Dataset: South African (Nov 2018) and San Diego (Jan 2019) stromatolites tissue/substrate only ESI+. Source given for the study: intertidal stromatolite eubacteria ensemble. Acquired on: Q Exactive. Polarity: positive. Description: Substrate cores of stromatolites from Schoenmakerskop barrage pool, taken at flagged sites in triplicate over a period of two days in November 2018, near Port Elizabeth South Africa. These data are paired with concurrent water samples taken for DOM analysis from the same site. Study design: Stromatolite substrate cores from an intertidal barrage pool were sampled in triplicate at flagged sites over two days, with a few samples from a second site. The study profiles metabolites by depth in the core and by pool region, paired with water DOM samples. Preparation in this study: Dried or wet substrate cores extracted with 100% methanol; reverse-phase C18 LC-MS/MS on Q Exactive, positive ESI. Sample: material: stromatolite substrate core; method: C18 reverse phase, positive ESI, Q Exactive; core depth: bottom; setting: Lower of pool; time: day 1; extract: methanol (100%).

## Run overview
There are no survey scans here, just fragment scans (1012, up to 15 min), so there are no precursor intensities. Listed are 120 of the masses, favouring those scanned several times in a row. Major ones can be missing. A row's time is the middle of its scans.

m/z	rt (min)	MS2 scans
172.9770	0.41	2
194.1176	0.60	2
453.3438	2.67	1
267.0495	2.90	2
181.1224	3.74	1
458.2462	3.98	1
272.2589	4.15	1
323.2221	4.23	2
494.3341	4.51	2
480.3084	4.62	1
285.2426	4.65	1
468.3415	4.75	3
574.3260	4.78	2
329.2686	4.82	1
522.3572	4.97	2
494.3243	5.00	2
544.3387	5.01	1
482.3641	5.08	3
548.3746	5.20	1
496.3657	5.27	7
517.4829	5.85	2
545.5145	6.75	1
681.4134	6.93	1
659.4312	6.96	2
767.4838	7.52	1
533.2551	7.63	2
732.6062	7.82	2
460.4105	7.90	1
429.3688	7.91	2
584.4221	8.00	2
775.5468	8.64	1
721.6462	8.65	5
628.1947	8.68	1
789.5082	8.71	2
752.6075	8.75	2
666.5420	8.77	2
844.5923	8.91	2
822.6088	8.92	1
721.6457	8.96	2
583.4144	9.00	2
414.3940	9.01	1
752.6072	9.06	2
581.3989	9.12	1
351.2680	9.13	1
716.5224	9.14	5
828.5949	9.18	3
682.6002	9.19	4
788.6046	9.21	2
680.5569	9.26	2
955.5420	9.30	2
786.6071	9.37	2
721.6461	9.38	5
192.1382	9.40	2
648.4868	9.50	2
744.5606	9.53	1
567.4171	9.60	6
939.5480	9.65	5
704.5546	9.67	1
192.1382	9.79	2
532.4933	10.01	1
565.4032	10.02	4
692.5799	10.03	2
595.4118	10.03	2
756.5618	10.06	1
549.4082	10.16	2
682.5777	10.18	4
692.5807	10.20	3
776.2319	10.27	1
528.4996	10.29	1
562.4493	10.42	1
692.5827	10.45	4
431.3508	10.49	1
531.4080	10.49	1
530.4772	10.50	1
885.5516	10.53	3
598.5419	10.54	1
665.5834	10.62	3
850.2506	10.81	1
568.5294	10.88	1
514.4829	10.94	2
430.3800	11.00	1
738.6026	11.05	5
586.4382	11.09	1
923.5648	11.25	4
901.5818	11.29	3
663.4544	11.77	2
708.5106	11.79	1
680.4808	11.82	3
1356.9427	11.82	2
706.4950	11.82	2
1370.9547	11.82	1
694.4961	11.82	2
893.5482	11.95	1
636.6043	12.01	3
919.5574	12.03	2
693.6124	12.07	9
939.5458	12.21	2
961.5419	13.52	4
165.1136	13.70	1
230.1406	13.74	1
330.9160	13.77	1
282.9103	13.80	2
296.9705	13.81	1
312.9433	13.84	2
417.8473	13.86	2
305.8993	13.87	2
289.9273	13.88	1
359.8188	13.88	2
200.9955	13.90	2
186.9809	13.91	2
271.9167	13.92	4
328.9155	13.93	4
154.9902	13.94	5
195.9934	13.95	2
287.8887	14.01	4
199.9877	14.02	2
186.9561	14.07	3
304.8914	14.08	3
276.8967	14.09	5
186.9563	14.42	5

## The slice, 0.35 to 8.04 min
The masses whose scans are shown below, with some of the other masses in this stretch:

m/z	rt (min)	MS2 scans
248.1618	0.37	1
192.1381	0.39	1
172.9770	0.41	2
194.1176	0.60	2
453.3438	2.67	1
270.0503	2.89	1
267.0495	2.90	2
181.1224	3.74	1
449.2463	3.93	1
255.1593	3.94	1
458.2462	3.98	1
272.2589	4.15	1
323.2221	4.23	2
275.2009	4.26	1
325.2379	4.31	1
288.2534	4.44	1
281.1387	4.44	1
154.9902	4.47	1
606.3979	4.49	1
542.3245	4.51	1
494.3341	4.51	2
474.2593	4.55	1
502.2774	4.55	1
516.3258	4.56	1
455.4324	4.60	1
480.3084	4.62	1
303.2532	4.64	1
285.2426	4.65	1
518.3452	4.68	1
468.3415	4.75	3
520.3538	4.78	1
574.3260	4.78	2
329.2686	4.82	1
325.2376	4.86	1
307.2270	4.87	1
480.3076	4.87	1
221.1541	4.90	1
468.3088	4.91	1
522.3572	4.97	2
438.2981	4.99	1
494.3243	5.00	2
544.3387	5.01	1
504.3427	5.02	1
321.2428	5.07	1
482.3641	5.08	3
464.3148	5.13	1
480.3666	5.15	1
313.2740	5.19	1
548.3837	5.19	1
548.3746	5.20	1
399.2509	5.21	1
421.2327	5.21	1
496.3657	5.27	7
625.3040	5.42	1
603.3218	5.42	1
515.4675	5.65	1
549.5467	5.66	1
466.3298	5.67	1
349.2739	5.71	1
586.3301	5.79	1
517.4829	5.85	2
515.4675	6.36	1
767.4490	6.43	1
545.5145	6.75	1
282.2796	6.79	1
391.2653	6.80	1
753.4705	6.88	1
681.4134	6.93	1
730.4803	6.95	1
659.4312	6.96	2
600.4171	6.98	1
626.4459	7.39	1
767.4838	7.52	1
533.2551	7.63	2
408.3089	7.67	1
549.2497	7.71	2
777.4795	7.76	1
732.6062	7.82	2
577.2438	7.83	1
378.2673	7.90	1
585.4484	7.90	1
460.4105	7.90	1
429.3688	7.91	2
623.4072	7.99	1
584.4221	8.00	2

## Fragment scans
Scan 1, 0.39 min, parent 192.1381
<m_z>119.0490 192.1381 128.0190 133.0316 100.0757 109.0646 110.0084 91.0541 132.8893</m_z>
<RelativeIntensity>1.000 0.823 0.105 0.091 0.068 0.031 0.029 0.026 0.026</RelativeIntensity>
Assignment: Composition C12H18NO+; not identified further. Estimated probability 0.97. Likely class: Benzene and substituted derivatives. This scan alone may not settle the call.
Annotated peaks: m/z 100.0757 C5H10NO+ (C7H8 lost) | m/z 119.0490 C8H7O+ (C4H11N lost) | m/z 192.1381 C12H18NO+ precursor

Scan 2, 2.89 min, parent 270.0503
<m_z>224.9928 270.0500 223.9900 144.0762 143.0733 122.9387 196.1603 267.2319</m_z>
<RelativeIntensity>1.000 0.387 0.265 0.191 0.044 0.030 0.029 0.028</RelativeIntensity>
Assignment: Precursor loses C2H7N to 224.9928.

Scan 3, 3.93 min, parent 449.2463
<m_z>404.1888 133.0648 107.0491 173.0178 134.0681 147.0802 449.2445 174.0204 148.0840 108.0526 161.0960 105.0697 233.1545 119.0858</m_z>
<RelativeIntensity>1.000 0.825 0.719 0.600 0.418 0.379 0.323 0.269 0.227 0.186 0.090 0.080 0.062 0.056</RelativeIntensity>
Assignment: Precursor loses C2H7N to 404.1888. Fragments with one fitting formula: 119.0858 C9H11+, 107.0491 C7H7O+, 105.0697 C8H9+.

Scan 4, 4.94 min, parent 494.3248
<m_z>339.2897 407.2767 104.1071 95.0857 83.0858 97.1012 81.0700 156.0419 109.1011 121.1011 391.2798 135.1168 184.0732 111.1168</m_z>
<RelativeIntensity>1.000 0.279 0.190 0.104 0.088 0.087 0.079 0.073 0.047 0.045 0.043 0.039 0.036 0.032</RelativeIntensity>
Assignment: Ion C24H49NO7P+, likely [M+H]+ of C24H48NO7P; structure open. Estimated probability 0.81. Likely class: Glycerophospholipids. This scan alone may not settle the call.
Annotated peaks: m/z 81.0700 C6H9+ | m/z 83.0858 C6H11+ | m/z 95.0857 C7H11+ | m/z 97.1012 C7H13+ | m/z 104.1071 C5H14NO+ | m/z 109.1011 C8H13+ | m/z 121.1011 C9H13+ | m/z 156.0419 C3H11NO4P+ | m/z 339.2897 C21H39O3+ (C3H10NO4P lost)
Ranked candidates for C24H48NO7P [M+H]+: CCCCCCCCC=CCCCCCCCC(=O)OCC(O)COP(=O)(O)OCCNC (in silico), p=0.11 | CCCCCCCCC=CCCCCCCCC(=O)OC(CO)COP(=O)(O)OCCNC (in silico), p=0.06 | something else, p=0.83

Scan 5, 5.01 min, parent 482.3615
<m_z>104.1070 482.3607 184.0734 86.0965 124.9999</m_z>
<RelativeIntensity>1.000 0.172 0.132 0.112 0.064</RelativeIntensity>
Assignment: Probably LPC O-16:0, C24H52NO6P, as [M+H]+. Estimated probability 0.84.
Annotated peaks: m/z 86.0965 C5H12N+ | m/z 104.1070 C5H14NO+ | m/z 124.9999 C2H6O4P+ | m/z 184.0734 C5H15NO4P+ | m/z 482.3607 C24H53NO6P+ precursor

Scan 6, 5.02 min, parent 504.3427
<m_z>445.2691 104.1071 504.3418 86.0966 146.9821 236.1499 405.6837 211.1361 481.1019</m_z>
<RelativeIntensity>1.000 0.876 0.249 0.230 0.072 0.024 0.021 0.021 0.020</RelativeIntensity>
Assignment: Tentatively the lipid LPC O-16:0 (C24H52NO6P, [M+Na]+). Estimated probability 0.64.
Annotated peaks: m/z 86.0966 C5H12N+ | m/z 104.1071 C5H14NO+ | m/z 146.9821 C2H5NaO4P+ | m/z 445.2691 C21H43NaO6P+ (C3H9N lost) | m/z 504.3418 C24H52NNaO6P+ precursor

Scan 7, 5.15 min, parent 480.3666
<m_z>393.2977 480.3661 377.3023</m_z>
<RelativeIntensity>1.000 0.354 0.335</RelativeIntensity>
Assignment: Best ion formula, uncertain: C26H51NNaO5+. Estimated probability 0.67.
Annotated peaks: m/z 377.3023 C22H42NaO3+ (C4H9NO2 lost) | m/z 393.2977 C22H42NaO4+ (C4H9NO lost) | m/z 480.3661 C26H51NNaO5+ precursor

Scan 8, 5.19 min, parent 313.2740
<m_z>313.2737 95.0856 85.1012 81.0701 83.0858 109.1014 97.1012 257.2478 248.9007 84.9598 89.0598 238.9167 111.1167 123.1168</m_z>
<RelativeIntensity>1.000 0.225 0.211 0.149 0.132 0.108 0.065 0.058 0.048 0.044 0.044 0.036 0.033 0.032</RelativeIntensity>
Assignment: Probably MG 16:0, C19H38O4, as [M+H-H2O]+. Estimated probability 0.72.
Annotated peaks: m/z 81.0701 C6H9+ | m/z 83.0858 C6H11+ | m/z 85.1012 C6H13+ | m/z 95.0856 C7H11+ | m/z 97.1012 C7H13+ | m/z 109.1014 C8H13+ | m/z 111.1167 C8H15+ | m/z 123.1168 C9H15+ (C10H22O3 lost) | m/z 257.2478 C16H33O2+ (C3H4O lost) | m/z 313.2737 C19H37O3+ precursor

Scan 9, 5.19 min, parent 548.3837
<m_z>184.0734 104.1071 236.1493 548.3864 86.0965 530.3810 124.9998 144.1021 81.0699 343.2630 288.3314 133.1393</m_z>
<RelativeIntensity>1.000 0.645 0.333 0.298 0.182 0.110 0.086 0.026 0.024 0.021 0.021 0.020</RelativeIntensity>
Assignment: Fragments with one fitting formula: 104.1071 C5H14NO+, 86.0965 C5H12N+.

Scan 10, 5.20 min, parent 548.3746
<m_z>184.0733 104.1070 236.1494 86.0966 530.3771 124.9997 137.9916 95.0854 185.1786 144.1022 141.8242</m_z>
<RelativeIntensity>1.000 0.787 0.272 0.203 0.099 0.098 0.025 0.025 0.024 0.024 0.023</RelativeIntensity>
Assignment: Fragments with one fitting formula: 104.1070 C5H14NO+, 86.0966 C5H12N+.

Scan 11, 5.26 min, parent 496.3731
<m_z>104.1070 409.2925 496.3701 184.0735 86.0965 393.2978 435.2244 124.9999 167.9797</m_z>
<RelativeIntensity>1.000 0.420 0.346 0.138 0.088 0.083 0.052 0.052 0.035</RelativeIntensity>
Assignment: Probably LPC O-17:0, C25H54NO6P, as [M+H]+. Estimated probability 0.77.
Annotated peaks: m/z 86.0965 C5H12N+ | m/z 104.1070 C5H14NO+ | m/z 124.9999 C2H6O4P+ | m/z 184.0735 C5H15NO4P+

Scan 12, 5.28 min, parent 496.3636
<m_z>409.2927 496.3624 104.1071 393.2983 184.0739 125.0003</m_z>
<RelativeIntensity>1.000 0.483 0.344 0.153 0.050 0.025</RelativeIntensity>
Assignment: Best ion formula, uncertain: C26H51NNaO6+. This scan alone may not settle the call. Estimated probability 0.62.
Annotated peaks: m/z 104.1071 C5H14NO+ | m/z 409.2927 C22H42NaO5+ (C4H9NO lost) | m/z 496.3624 C26H51NNaO6+ precursor

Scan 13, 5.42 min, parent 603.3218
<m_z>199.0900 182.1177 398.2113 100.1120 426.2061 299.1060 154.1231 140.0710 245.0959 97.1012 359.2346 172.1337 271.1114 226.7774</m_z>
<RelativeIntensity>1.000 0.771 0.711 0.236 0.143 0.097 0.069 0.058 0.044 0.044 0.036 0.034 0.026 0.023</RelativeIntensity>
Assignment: Fragments with one fitting formula: 154.1231 C9H16NO+, 140.0710 C7H10NO2+, 100.1120 C6H14N+.

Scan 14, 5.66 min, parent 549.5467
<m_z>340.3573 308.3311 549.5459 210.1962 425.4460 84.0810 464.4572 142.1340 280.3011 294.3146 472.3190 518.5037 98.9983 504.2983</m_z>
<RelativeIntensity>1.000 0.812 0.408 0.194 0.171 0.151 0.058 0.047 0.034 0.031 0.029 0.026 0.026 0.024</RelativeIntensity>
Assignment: Formula candidates: C34H69N4O+ 0.52. The first would be C34H68N4O as [M+H]+. Assuming C34H69N4O+: assigned ions: 464.4572 C29H58N3O+, 425.4460 C27H57N2O+, 340.3573 C22H46NO+, 308.3311 C21H42N+, 210.1962 C12H24N3+, 142.1340 C7H16N3+, 84.0810 C5H10N+.

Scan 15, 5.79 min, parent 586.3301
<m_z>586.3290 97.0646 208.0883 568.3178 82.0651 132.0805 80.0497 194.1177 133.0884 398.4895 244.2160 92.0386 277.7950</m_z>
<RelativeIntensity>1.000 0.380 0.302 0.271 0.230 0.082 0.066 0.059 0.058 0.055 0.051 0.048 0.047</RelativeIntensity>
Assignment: Precursor loses H2O to 568.3178. Formula candidates: C33H49NO6P+ 0.90. Assuming C33H49NO6P+: peaks explained: 568.3178 C33H47NO5P+, 194.1177 C11H16NO2+, 132.0805 C9H10N+, 97.0646 C6H9O+, 82.0651 C5H8N+, 80.0497 C5H6N+.

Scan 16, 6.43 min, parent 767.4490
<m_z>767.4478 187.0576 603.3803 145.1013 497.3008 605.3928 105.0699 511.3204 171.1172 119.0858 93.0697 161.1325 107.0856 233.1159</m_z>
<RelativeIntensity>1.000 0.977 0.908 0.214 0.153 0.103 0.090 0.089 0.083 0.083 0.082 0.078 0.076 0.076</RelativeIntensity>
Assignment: Ion C46H64NaO8+, likely [M+Na]+ of C46H64O8; structure open. Estimated probability 0.85. Likely class: Prenol lipids.
Annotated peaks: m/z 93.0697 C7H9+ | m/z 105.0699 C8H9+ | m/z 107.0856 C8H11+ | m/z 119.0858 C9H11+ | m/z 145.1013 C11H13+ | m/z 161.1325 C12H17+ | m/z 171.1172 C13H15+ | m/z 187.0576 C6H12NaO5+ | m/z 233.1159 C12H18NaO3+ | m/z 497.3008 C32H42NaO3+ | m/z 603.3803 C40H52NaO3+ (C6H12O5 lost) | m/z 767.4478 C46H64NaO8+ precursor

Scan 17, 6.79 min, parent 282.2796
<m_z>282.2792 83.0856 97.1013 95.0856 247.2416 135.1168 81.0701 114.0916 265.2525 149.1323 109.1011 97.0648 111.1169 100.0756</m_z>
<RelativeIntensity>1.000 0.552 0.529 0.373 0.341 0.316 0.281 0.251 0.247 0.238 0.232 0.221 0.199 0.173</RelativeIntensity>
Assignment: Tentatively the lipid FA 18:1 amide (C18H35NO, [M+H]+). Estimated probability 0.52.
Annotated peaks: m/z 81.0701 C6H9+ | m/z 83.0856 C6H11+ (C12H25NO lost) | m/z 95.0856 C7H11+ (C11H25NO lost) | m/z 97.0648 C6H9O+ (C12H27N lost) | m/z 97.1013 C7H13+ (C11H23NO lost) | m/z 100.0756 C5H10NO+ (C13H26 lost) | m/z 109.1011 C8H13+ (C10H23NO lost) | m/z 111.1169 C8H15+ (C10H21NO lost) | m/z 114.0916 C6H12NO+ (C12H24 lost) | m/z 135.1168 C10H15+ | m/z 149.1323 C11H17+ | m/z 247.2416 C18H31+ (H2O + NH3 lost) | m/z 265.2525 C18H33O+ (NH3 lost) | m/z 282.2792 C18H36NO+ precursor

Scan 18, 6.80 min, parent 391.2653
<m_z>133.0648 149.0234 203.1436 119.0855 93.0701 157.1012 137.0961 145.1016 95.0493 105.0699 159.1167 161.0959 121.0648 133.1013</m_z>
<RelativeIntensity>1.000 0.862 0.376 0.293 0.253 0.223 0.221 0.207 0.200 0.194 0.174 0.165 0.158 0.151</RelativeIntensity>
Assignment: Fragments with one fitting formula: 159.1167 C12H15+, 157.1012 C12H13+, 145.1016 C11H13+, 137.0961 C9H13O+, 133.1013 C10H13+, 121.0648 C8H9O+, 119.0855 C9H11+, 105.0699 C8H9+, 95.0493 C6H7O+, 93.0701 C7H9+.

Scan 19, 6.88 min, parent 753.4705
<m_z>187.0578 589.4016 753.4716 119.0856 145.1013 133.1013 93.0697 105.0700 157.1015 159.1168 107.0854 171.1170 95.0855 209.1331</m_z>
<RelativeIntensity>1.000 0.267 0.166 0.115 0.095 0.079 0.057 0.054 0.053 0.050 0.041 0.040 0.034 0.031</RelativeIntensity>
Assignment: Ion C46H66NaO7+, likely [M+Na]+ of C46H66O7; structure open. Estimated probability 0.72. Likely class: Prenol lipids.
Annotated peaks: m/z 93.0697 C7H9+ | m/z 105.0700 C8H9+ | m/z 107.0854 C8H11+ | m/z 119.0856 C9H11+ | m/z 133.1013 C10H13+ | m/z 145.1013 C11H13+ | m/z 157.1015 C12H13+ | m/z 159.1168 C12H15+ | m/z 171.1170 C13H15+ | m/z 187.0578 C6H12NaO5+ | m/z 589.4016 C40H54NaO2+ (C6H12O5 lost) | m/z 753.4716 C46H66NaO7+ precursor
Ranked candidates for C46H66O7 [M+Na]+: Myxoxanthophyll, CC(C=CC=C(C)C=CC=C(C)C=CC(OC1OC(C)C(O)C(O)C1O)C(C)(C)O)=CC=CC=C(C)C=CC=C(C)C=CC1=C(C)CC(O)CC1(C)C, p=0.16 | something else, p=0.84

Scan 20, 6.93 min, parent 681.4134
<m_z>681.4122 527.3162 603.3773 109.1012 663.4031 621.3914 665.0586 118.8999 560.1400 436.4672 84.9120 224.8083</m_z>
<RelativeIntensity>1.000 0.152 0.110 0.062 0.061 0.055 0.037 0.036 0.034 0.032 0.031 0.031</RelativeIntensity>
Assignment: Tentatively Fucoxanthin, CC(=O)OC1CC(C)(C)C(=C=CC(C)=CC=CC(C)=CC=CC=C(C)C=CC=C(C)C(=O)CC23OC2(C)CC(O)CC3(C)C)C(C)(O)C1 (C42H58O6, [M+Na]+). Estimated probability 0.64. Likely class: Prenol lipids. This scan alone may not settle the call.
Annotated peaks: m/z 109.1012 C8H13+ | m/z 527.3162 C35H43O4+ (C7H15NaO2 lost) | m/z 621.3914 C40H54NaO4+ (C2H4O2 lost) | m/z 663.4031 C42H56NaO5+ (H2O lost) | m/z 681.4122 C42H58NaO6+ precursor
Ranked candidates for C42H58O6 [M+Na]+: Fucoxanthin, CC(=O)OC1CC(C)(C)C(=C=CC(C)=CC=CC(C)=CC=CC=C(C)C=CC=C(C)C(=O)CC23OC2(C)CC(O)CC3(C)C)C(C)(O)C1, p=0.64 | CC(=O)OC1CC(C)(C)C(=CCC(C)=CC=CC(C)=CC=CC=C(C)C=CC=C(C)C(=O)CC23OC2(C)CC(O)C2CC23C)C(C)(O)C1, p=0.04 | CC(=O)OC1CC(O)C(=C=C(C)C(C)=CC=CC(C)=CC=CC=C(C)C=CC=C(C)C(=O)CC23OC2(C)CC(O)CC3(C)C)C(C)(C)C1, p=0.04 | CC(=O)OC1CC(C)(C)C(=CCC(C)=CC=CC(C)=CC=CC=C(C)C=CC=C(C)C(=O)CC23OC2(C)CC(O)CC32CC2)C(C)(O)C1, p=0.03 | CC(=O)OC1CC(C)(C)C2(C=CC(C)=CC=CC(C)=CC=CC=C(C)C=CC=C(C)C(=O)CC34OC3(C)CC(O)CC4(C)C)OC2(C)C1, p=0.03 | something else, p=0.22

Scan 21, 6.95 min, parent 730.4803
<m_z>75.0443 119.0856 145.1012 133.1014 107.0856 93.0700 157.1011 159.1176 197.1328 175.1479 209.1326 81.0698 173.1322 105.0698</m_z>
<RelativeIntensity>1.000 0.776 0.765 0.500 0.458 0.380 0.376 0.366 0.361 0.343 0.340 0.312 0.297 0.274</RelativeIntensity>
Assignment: Fragments with one fitting formula: 173.1322 C13H17+, 159.1176 C12H15+, 157.1011 C12H13+, 145.1012 C11H13+, 133.1014 C10H13+, 119.0856 C9H11+, 107.0856 C8H11+, 105.0698 C8H9+, 93.0700 C7H9+, 81.0698 C6H9+, 75.0443 C3H7O2+. Formula candidates: C42H69NO7P+ 0.36.

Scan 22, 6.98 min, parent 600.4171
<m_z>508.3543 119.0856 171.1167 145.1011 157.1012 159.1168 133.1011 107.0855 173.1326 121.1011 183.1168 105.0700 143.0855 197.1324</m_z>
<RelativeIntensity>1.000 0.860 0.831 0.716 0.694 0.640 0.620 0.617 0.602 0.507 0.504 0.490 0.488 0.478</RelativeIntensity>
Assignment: Fragments with one fitting formula: 173.1326 C13H17+, 171.1167 C13H15+, 159.1168 C12H15+, 157.1012 C12H13+, 145.1011 C11H13+, 143.0855 C11H11+, 133.1011 C10H13+, 121.1011 C9H13+, 119.0856 C9H11+, 107.0855 C8H11+, 105.0700 C8H9+. Formula candidates: C36H59NO4P+ 0.21.

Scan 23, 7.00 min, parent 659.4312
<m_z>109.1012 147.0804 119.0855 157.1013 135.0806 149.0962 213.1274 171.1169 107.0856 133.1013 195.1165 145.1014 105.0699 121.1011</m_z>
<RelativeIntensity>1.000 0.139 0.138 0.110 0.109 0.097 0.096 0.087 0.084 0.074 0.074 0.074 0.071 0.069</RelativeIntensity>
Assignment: Elutes with scan 20, and together they fit one molecule, C42H58O6, as [M+Na]+ there and [M+H]+ here. Fucoxanthin, C42H58O6, [M+H]+, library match (level 2). SMILES CC(=O)OC1CC(C)(C)C(=C=CC(C)=CC=CC(C)=CC=CC=C(C)C=CC=C(C)C(=O)CC23OC2(C)CC(O)CC3(C)C)C(C)(O)C1. (Lipids and lipid-like molecules / Prenol lipids).
Annotated peaks: m/z 105.0699 C8H9+ | m/z 107.0856 C8H11+ | m/z 109.1012 C8H13+ | m/z 119.0855 C9H11+ | m/z 121.1011 C9H13+ | m/z 133.1013 C10H13+ | m/z 135.0806 C9H11O+ | m/z 145.1014 C11H13+ | m/z 147.0804 C10H11O+ | m/z 149.0962 C10H13O+ | m/z 157.1013 C12H13+ | m/z 171.1169 C13H15+ | m/z 195.1165 C15H15+ | m/z 213.1274 C15H17O+

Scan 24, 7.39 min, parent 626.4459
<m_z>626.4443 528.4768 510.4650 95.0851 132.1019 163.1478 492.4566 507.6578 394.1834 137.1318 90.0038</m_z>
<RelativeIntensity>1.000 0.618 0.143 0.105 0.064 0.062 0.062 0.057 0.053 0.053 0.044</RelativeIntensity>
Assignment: Best ion formula, uncertain: C35H64NO6S+. Estimated probability 0.66.
Annotated peaks: m/z 95.0851 C7H11+ | m/z 132.1019 C6H14NO2+ | m/z 137.1318 C10H17+ | m/z 163.1478 C12H19+ | m/z 528.4768 C35H62NO2+ (H2O4S lost) | m/z 626.4443 C35H64NO6S+ precursor
Ranked candidates for C35H63NO6S [M+H]+: CC(CCC(OS(=O)(=O)O)C(O)C(O)CN)C1CCC2(C)C1CCC1(C)C2CCC2C3(C)CCCC(C)(C)C3CCC21C (in silico), p=0.09 | CC(CCC(O)C(O)C(CN)OS(=O)(=O)O)C1CCC2(C)C1CCC1(C)C2CCC2C3(C)CCCC(C)(C)C3CCC21C (in silico), p=0.06 | something else, p=0.85

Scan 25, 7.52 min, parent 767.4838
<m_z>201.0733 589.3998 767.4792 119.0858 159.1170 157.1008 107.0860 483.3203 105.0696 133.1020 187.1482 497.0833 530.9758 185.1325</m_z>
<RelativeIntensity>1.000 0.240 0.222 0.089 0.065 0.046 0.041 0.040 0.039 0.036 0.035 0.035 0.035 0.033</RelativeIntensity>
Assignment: Ion C47H68NaO7+, likely [M+Na]+ of C47H68O7; structure open. Estimated probability 0.90. Likely class: Prenol lipids.
Annotated peaks: m/z 107.0860 C8H11+ | m/z 119.0858 C9H11+ | m/z 157.1008 C12H13+ | m/z 159.1170 C12H15+ | m/z 201.0733 C7H14NaO5+ | m/z 589.3998 C40H54NaO2+ (C7H14O5 lost) | m/z 767.4792 C47H68NaO7+ precursor

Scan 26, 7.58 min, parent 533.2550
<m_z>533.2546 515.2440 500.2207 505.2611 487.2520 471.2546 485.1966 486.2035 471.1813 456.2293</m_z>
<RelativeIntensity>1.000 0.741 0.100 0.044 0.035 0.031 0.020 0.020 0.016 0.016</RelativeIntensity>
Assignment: Ion C33H33N4O3+, likely [M+H]+ of C33H32N4O3; structure open. Estimated probability 0.81. Likely class: Tetrapyrroles and derivatives.
Annotated peaks: m/z 471.2546 C32H31N4+ (CH2O3 lost) | m/z 500.2207 C32H28N4O2+• | m/z 505.2611 C32H33N4O2+ (CO lost) | m/z 515.2440 C33H31N4O2+ (H2O lost) | m/z 533.2546 C33H33N4O3+ precursor

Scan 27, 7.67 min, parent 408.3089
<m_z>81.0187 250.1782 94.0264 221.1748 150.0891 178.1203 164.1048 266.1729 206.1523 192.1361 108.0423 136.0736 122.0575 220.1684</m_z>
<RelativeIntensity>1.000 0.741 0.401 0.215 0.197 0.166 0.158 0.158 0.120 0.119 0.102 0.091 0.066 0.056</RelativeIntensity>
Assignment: Best ion formula, uncertain: C24H42NO4+. This scan alone may not settle the call. Estimated probability 0.69.
Annotated peaks: m/z 221.1748 C11H25O4+ (C13H17N lost)

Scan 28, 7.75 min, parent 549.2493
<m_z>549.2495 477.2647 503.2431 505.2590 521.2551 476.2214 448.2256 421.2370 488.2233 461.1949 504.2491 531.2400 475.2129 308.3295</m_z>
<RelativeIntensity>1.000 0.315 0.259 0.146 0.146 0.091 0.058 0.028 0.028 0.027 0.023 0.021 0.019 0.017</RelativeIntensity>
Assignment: Best ion formula, uncertain: C33H33N4O4+. Estimated probability 0.58.
Annotated peaks: m/z 475.2129 C30H27N4O2+ (C3H6O2 lost) | m/z 476.2214 C32H30NO3+ (CH3N3O lost) | m/z 477.2647 C31H33N4O+ (C2O3 lost) | m/z 503.2431 C32H31N4O2+ (CH2O2 lost) | m/z 505.2590 C32H33N4O2+ (CO2 lost) | m/z 521.2551 C32H33N4O3+ (CO lost) | m/z 531.2400 C33H31N4O3+ (H2O lost) | m/z 549.2495 C33H33N4O4+ precursor
Ranked candidates for C33H32N4O4 [M+H]+: C=Cc1c(C)c2cc3nc4c5c6[nH]c(cc7nc(cc1[nH]2)C(C)=C7CC)c(C)c6C(=O)OC5(O)C(=O)CCC4C3C, p=0.09 | C=CC1=C(C)c2cc3[nH]c(c4c5[nH]c(cc6nc(cc1n2)C(C)=C6CC)c(C)c5C(=O)OC4=O)C(CCC=O)C3C (in silico), p=0.05 | something else, p=0.86

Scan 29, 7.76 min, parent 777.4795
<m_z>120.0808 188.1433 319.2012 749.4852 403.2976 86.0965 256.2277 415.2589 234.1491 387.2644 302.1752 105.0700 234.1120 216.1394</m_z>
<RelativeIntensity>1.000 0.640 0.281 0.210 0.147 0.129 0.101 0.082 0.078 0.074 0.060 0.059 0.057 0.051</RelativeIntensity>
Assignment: Ion C44H65N4O8+, likely [M+H]+ of C44H64N4O8; structure open. Estimated probability 0.81. Likely class: Peptidomimetics.
Annotated peaks: m/z 86.0965 C5H12N+ | m/z 105.0700 C8H9+ | m/z 120.0808 C8H10N+ | m/z 188.1433 C13H18N+ | m/z 234.1120 C13H16NO3+ | m/z 234.1491 C14H20NO2+ | m/z 256.2277 C15H30NO2+ | m/z 302.1752 C18H24NO3+ | m/z 319.2012 C18H27N2O3+ | m/z 387.2644 C23H35N2O3+ | m/z 415.2589 C24H35N2O4+ | m/z 749.4852 C43H65N4O7+ (CO lost)

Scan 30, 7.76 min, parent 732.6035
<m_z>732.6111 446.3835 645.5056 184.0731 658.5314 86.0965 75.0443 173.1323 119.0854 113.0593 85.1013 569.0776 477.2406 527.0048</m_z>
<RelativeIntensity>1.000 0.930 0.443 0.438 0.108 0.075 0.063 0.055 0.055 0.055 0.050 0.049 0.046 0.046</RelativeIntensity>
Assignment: Fragments with one fitting formula: 173.1323 C13H17+, 119.0854 C9H11+, 86.0965 C5H12N+, 85.1013 C6H13+, 75.0443 C3H7O2+.

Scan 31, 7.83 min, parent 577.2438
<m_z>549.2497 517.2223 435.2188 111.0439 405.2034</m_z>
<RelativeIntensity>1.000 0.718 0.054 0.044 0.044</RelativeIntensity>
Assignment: Best ion formula, uncertain: C34H33N4O5+. Estimated probability 0.70. Likely class: Tetrapyrroles and derivatives.
Annotated peaks: m/z 111.0439 C6H7O2+ | m/z 435.2188 C28H27N4O+ (C6H6O4 lost) | m/z 517.2223 C32H29N4O3+ (C2H4O2 lost) | m/z 549.2497 C33H33N4O4+ (CO lost)
Ranked candidates for C34H32N4O5 [M+H]+: C=Cc1c(C)c2cc3nc(c4c5[nH]c(cc6nc(cc1[nH]2)C(C)=C6CC)c(C)c5C(=O)OC4=O)C(CCC(=O)OC)=C3C, p=0.07 | C=CC1=C(C)c2cc3nc(c4c5[nH]c(cc6[nH]c(cc1n2)c(C)c6CC)c(C)c5C(=O)OC(=O)C4)C(=CCC(=O)O)C3C, p=0.06 | C=Cc1c(C)c2cc3nc(c4c5nc(cc6[nH]c(cc1[nH]2)c(C)c6CC)C(C)=C5C(=O)OC(=O)C4)C1(C3)CC1CC(=O)O, p=0.04 | something else, p=0.83

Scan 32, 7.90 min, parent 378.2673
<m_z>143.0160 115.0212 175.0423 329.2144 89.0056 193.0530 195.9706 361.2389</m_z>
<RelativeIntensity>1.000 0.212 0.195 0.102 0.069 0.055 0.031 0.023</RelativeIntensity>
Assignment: [M+NH4]+ of C19H36O4S; probably methyl 3-(3-dodecoxy-3-oxopropyl)sulfanylpropanoate, CCCCCCCCCCCCOC(=O)CCSCCC(=O)OC or a near isomer. Estimated probability 0.72. Likely class: Carboxylic acids and derivatives.
Annotated peaks: m/z 89.0056 C3H5OS+ | m/z 115.0212 C5H7OS+ | m/z 143.0160 C6H7O2S+ | m/z 175.0423 C7H11O3S+ | m/z 193.0530 C7H13O4S+ (C12H27N lost) | m/z 329.2144 C18H33O3S+

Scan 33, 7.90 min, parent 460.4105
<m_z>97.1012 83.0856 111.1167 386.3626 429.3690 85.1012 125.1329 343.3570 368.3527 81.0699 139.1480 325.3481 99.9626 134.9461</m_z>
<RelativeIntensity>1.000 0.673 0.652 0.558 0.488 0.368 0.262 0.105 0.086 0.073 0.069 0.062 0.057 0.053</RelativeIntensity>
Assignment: Precursor loses CH5N to 429.3690. Fragments with one fitting formula: 139.1480 C10H19+, 125.1329 C9H17+, 111.1167 C8H15+, 97.1012 C7H13+, 85.1012 C6H13+, 83.0856 C6H11+, 81.0699 C6H9+. Formula candidates: C25H54N3O4+ 0.11.

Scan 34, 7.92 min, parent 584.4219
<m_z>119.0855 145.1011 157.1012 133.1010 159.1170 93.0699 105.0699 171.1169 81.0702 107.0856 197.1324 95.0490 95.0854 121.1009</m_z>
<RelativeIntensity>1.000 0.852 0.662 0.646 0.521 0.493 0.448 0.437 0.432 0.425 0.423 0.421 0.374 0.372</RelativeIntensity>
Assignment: Fragments with one fitting formula: 171.1169 C13H15+, 159.1170 C12H15+, 157.1012 C12H13+, 145.1011 C11H13+, 133.1010 C10H13+, 121.1009 C9H13+, 119.0855 C9H11+, 107.0856 C8H11+, 105.0699 C8H9+, 95.0854 C7H11+, 95.0490 C6H7O+, 93.0699 C7H9+, 81.0702 C6H9+. Formula candidates: C38H54N3O2+ 0.25.

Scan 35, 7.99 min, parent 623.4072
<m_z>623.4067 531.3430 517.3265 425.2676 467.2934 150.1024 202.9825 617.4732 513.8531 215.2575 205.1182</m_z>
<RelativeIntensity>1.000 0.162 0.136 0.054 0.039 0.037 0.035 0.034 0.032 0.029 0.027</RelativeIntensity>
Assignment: Ion C40H56NaO4+, likely [M+Na]+ of C40H56O4; structure open. Estimated probability 0.76.
Annotated peaks: m/z 517.3265 C32H46NaO4+ (C8H10 lost) | m/z 531.3430 C33H48NaO4+ (C7H8 lost) | m/z 623.4067 C40H56NaO4+ precursor
Ranked candidates for C40H56O4 [M+Na]+: capsorubin, CC(C=CC=C(C)C=CC(=O)C1(C)CC(O)CC1(C)C)=CC=CC=C(C)C=CC=C(C)C=CC(=O)C1(C)CC(O)CC1(C)C, p=0.12 | violaxanthin, CC(C=CC=C(C)C=CC12OC1(C)CC(O)CC2(C)C)=CC=CC=C(C)C=CC=C(C)C=CC12OC1(C)CC(O)CC2(C)C, p=0.06 | COC(=O)CCc1cc(C(C)(C)C)c(O)c(C(C)(C)C)c1C(Cc1ccccc1)c1cc(C(C)(C)C)c(O)c(C(C)(C)C)c1, p=0.03 | something else, p=0.79

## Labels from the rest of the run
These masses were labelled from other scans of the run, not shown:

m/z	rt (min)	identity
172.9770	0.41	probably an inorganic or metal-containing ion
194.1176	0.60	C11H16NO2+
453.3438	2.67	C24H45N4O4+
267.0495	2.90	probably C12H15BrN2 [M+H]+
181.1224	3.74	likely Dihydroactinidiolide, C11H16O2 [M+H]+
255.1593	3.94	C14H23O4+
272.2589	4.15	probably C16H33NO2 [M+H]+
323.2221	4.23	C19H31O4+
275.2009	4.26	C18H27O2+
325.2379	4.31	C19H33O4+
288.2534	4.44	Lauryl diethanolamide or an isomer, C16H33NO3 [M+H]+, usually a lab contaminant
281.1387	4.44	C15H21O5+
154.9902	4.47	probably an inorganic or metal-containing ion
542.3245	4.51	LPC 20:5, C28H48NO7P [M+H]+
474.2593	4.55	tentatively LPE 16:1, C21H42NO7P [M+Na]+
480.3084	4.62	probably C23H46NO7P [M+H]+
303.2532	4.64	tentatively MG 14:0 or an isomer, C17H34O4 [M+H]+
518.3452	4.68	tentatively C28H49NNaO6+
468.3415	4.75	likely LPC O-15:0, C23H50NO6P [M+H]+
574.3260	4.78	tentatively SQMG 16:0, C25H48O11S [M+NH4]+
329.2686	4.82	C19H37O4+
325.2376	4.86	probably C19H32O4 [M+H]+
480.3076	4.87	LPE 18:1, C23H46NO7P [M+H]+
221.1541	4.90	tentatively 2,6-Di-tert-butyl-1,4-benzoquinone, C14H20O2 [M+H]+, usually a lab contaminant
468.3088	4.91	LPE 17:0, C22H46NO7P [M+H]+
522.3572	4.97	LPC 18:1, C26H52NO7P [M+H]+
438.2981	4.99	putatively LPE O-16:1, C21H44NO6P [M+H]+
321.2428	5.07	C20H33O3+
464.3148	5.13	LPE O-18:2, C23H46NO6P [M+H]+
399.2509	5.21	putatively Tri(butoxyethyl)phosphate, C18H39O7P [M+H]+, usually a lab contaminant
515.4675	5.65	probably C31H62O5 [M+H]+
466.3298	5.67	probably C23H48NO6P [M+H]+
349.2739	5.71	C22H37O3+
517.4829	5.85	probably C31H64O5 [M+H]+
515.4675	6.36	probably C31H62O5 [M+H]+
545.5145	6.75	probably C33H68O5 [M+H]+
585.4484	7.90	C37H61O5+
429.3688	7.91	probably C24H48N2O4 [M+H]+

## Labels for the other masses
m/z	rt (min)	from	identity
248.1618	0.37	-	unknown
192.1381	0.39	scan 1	probably C12H18NO+
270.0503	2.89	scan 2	unknown
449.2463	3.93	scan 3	unknown
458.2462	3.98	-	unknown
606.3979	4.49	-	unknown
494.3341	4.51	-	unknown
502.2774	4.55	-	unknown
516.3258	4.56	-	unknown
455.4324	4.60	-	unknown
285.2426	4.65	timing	probably [M+H-H2O]+ of the molecule that gives 303.2532 (tentatively MG 14:0 or an isomer)
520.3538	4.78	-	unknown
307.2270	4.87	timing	probably [M+H-H2O]+ of the molecule that gives 325.2376 (C19H32O4)
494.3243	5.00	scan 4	probably C24H48NO7P [M+H]+
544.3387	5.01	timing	probably [M+Na]+ of the molecule that gives 522.3572 (LPC 18:1)
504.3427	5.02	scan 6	tentatively LPC O-16:0, C24H52NO6P [M+Na]+
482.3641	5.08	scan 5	likely LPC O-16:0, C24H52NO6P [M+H]+
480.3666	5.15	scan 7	tentatively C26H51NNaO5+
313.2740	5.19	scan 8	likely MG 16:0, C19H38O4 [M+H-H2O]+
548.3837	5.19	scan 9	unknown
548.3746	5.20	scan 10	unknown
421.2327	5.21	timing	probably [M+Na]+ of the molecule that gives 399.2509 (putatively Tri(butoxyethyl)phosphate), usually a lab contaminant
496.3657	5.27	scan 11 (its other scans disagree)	likely LPC O-17:0, C25H54NO6P [M+H]+
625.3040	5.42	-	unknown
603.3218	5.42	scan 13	unknown
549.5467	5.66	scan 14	unknown
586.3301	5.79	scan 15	unknown
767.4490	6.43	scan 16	probably C46H64O8 [M+Na]+
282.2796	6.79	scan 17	tentatively FA 18:1 amide, C18H35NO [M+H]+, usually a lab contaminant
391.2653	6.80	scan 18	unknown
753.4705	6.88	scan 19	probably C46H66O7 [M+Na]+
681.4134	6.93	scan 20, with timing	probably [M+Na]+ of the molecule that gives 659.4312 (putatively Fucoxanthin)
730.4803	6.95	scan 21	unknown
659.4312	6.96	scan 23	putatively Fucoxanthin, C42H58O6 [M+H]+
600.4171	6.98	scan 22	unknown
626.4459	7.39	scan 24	tentatively C35H64NO6S+
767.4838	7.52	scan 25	probably C47H68O7 [M+Na]+
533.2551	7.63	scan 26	probably C33H32N4O3 [M+H]+
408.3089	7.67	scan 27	tentatively C24H42NO4+
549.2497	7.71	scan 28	tentatively C33H33N4O4+
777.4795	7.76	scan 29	probably C44H64N4O8 [M+H]+
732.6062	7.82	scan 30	unknown
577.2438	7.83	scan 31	tentatively C34H33N4O5+
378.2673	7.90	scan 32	likely methyl 3-(3-dodecoxy-3-oxopropyl)sulfanylpropanoate or an isomer, C19H36O4S [M+NH4]+, usually a lab contaminant
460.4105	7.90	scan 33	unknown
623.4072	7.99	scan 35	probably C40H56O4 [M+Na]+
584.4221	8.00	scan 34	unknown

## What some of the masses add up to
- At 4.64 min, 2 masses probably come from one molecule, tentatively MG 14:0 or an isomer (C17H34O4): 303.2532 [M+H]+ and 285.2426 [M+H-H2O]+.
- At 4.86 min, 2 masses probably come from one molecule, C19H32O4: 325.2376 [M+H]+ and 307.2270 [M+H-H2O]+.
- At 4.97 min, 2 masses probably come from one molecule, LPC 18:1 (C26H52NO7P): 522.3572 [M+H]+ and 544.3387 [M+Na]+.
- At 5.21 min, 2 masses probably come from one molecule, putatively Tri(butoxyethyl)phosphate (C18H39O7P), usually a lab contaminant: 399.2509 [M+H]+ and 421.2327 [M+Na]+.
- At 6.96 min, 2 masses probably come from one molecule, putatively Fucoxanthin (C42H58O6): 659.4312 [M+H]+ and 681.4134 [M+Na]+.